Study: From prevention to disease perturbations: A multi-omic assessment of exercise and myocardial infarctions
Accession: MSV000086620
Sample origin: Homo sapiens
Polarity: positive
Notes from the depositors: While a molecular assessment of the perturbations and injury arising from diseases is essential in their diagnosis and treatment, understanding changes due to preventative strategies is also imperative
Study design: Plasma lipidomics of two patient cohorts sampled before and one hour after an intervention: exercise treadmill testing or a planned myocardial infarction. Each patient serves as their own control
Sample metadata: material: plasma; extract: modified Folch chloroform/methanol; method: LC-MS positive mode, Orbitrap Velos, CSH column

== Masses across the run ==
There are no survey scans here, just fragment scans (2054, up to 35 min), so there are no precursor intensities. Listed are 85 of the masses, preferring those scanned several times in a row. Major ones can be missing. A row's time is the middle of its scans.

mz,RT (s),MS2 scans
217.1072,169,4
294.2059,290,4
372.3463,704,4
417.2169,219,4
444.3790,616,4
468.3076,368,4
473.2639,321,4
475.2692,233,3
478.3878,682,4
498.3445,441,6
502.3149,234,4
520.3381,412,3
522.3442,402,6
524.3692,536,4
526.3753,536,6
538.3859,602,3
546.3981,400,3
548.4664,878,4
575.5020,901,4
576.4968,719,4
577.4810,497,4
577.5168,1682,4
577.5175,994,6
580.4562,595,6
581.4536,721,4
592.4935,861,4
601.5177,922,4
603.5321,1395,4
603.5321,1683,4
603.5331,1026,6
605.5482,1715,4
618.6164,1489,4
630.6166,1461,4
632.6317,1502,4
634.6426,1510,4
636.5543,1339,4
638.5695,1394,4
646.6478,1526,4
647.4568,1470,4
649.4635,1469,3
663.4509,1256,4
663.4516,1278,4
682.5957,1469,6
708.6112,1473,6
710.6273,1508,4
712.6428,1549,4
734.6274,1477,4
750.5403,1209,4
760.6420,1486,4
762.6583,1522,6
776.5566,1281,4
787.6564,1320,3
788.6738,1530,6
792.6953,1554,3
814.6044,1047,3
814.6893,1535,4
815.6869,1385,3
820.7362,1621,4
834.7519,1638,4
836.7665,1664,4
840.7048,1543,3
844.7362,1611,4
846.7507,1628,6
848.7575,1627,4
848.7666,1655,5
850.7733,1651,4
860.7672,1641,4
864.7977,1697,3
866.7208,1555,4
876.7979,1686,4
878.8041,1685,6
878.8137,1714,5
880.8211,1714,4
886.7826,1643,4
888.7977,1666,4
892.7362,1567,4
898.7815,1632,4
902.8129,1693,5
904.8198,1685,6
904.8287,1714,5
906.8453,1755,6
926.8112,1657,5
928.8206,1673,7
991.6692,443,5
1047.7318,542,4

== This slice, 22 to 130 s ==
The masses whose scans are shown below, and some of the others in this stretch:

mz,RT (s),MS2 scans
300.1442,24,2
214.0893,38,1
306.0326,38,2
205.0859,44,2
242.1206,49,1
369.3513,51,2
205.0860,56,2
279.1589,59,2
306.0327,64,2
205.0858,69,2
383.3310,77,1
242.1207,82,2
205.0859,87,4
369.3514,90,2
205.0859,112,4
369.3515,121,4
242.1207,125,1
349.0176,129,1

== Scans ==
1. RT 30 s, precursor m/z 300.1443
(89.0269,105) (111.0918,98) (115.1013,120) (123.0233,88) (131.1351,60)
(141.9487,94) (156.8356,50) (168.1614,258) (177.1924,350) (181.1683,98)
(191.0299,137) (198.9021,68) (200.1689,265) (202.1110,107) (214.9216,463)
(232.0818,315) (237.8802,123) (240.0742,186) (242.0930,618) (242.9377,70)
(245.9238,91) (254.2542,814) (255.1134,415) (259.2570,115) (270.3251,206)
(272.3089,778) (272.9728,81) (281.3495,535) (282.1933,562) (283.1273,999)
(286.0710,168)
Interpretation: Mass differences fit C5H8 to 232.0818. Fragments with one fitting formula: 111.0918 C6H11N2+.

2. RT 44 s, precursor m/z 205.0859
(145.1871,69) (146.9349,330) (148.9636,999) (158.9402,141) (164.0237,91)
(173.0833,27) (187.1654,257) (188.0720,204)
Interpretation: Best ion formula, uncertain: C12H13O3+. This scan alone may not settle the call. Some main peaks are unassigned, so the spectrum may be mixed.

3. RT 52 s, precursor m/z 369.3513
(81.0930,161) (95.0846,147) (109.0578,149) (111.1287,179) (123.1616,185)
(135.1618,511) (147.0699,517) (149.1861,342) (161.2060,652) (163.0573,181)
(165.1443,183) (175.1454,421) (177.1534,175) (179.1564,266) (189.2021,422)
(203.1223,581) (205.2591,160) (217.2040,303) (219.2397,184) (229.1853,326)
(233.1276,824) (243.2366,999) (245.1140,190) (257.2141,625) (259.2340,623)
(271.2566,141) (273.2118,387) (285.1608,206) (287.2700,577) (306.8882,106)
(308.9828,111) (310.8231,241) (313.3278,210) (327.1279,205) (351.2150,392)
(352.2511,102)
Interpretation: The ion is C27H45+. This scan alone may not settle the call. Some main peaks are unassigned, so the spectrum may be mixed.

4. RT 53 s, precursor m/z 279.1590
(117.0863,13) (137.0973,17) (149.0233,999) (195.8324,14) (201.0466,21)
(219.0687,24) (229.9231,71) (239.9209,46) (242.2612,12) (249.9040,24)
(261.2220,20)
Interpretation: Tentative formulas, best first: C16H23O4+ 0.25.

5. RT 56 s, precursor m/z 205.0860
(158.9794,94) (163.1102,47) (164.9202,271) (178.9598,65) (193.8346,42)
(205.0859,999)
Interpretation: Best ion formula, uncertain: C12H13O3+. This scan alone may not settle the call.

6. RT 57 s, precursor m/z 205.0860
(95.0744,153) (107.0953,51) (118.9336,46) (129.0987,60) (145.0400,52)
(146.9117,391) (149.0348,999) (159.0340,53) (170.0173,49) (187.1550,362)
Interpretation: Best ion formula, uncertain: C12H13O3+. This scan alone may not settle the call. Some main peaks are unassigned, so the spectrum may be mixed.

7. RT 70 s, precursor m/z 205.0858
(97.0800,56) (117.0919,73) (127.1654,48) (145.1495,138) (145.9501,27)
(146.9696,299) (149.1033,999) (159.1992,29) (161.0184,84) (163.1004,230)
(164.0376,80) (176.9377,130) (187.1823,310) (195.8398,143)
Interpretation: Best ion formula, uncertain: C12H13O3+. This scan alone may not settle the call. Some main peaks are unassigned, so the spectrum may be mixed.

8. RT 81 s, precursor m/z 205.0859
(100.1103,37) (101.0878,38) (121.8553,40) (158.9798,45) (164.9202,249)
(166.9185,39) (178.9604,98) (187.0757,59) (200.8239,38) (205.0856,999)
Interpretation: Best ion formula, uncertain: C12H13O3+. This scan alone may not settle the call.

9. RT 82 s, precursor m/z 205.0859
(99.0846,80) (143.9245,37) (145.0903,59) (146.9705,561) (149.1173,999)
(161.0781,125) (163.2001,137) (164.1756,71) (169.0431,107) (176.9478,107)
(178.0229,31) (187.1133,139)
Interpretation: Best ion formula, uncertain: C12H13O3+. This scan alone may not settle the call. Some main peaks are unassigned, so the spectrum may be mixed.

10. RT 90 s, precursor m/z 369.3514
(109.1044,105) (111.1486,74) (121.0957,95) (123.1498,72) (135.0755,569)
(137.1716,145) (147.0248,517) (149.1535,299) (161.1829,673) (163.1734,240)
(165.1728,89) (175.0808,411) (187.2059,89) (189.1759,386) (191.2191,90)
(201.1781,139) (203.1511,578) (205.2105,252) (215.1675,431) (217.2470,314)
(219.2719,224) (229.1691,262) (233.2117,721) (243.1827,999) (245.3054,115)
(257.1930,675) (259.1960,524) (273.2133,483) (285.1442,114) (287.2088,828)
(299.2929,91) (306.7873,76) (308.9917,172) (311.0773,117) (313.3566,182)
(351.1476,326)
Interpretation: The ion is C27H45+. This scan alone may not settle the call. Some main peaks are unassigned, so the spectrum may be mixed.

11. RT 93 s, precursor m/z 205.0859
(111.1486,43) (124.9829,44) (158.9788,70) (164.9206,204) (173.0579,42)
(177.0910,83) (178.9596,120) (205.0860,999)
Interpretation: Best ion formula, uncertain: C12H13O3+. This scan alone may not settle the call.

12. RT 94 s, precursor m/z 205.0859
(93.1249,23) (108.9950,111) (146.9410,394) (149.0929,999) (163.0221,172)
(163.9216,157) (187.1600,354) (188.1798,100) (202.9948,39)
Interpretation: Best ion formula, uncertain: C12H13O3+. This scan alone may not settle the call. Some main peaks are unassigned, so the spectrum may be mixed.

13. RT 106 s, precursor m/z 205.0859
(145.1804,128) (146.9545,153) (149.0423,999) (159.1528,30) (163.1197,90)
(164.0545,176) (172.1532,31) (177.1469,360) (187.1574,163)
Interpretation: Best ion formula, uncertain: C12H13O3+. This scan alone may not settle the call. Some main peaks are unassigned, so the spectrum may be mixed.

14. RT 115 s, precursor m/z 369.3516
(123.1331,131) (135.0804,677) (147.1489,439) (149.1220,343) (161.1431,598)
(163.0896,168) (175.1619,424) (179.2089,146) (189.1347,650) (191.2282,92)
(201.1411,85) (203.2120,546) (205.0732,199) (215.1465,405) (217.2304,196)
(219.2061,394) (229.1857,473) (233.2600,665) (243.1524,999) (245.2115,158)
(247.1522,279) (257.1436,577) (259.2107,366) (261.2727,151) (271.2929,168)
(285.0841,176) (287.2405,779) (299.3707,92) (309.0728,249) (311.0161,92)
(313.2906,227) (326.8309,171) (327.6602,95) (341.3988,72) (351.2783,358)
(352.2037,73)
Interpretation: Best ion formula, uncertain: C27H45+. This scan alone may not settle the call. Some main peaks are unassigned, so the spectrum may be mixed.

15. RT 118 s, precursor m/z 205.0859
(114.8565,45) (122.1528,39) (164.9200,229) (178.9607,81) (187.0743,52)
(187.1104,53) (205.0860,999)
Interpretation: Likely inorganic or metal-containing ion. Confidence 0.80.

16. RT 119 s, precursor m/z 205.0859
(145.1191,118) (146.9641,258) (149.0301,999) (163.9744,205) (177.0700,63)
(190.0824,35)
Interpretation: Best ion formula, uncertain: C12H13O3+. This scan alone may not settle the call. Some main peaks are unassigned, so the spectrum may be mixed.

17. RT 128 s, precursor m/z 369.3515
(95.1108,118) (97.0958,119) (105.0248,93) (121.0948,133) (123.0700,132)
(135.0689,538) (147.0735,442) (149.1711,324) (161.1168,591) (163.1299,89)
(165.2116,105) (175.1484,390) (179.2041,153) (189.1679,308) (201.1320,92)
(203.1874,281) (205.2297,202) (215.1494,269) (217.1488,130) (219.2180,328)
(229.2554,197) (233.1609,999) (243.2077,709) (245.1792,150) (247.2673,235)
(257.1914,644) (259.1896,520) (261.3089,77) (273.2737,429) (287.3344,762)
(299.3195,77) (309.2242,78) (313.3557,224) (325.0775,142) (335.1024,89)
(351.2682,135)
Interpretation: The ion is C27H45+. This scan alone may not settle the call. Some main peaks are unassigned, so the spectrum may be mixed.

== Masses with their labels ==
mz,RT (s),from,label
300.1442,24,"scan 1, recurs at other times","unassigned (perhaps background, or a peak's tail)"
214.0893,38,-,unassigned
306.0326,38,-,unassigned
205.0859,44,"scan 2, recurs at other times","tentatively C12H13O3+ (the spectrum may be mixed) (perhaps background, or a peak's tail)"
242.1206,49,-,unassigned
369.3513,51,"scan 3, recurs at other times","probably C27H45+ (the spectrum may be mixed) (perhaps background, or a peak's tail)"
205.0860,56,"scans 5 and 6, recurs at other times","tentatively C12H13O3+ (perhaps background, or a peak's tail)"
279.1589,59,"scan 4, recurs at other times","unassigned (perhaps background, or a peak's tail)"
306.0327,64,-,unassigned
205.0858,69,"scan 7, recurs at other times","tentatively C12H13O3+ (the spectrum may be mixed) (perhaps background, or a peak's tail)"
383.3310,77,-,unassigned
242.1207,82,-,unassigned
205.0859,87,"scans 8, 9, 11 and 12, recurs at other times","tentatively C12H13O3+ (perhaps background, or a peak's tail)"
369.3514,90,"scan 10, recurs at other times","probably C27H45+ (the spectrum may be mixed) (perhaps background, or a peak's tail)"
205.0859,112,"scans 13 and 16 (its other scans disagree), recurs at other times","tentatively C12H13O3+ (the spectrum may be mixed) (perhaps background, or a peak's tail)"
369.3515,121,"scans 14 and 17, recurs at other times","tentatively C27H45+ (the spectrum may be mixed) (perhaps background, or a peak's tail)"
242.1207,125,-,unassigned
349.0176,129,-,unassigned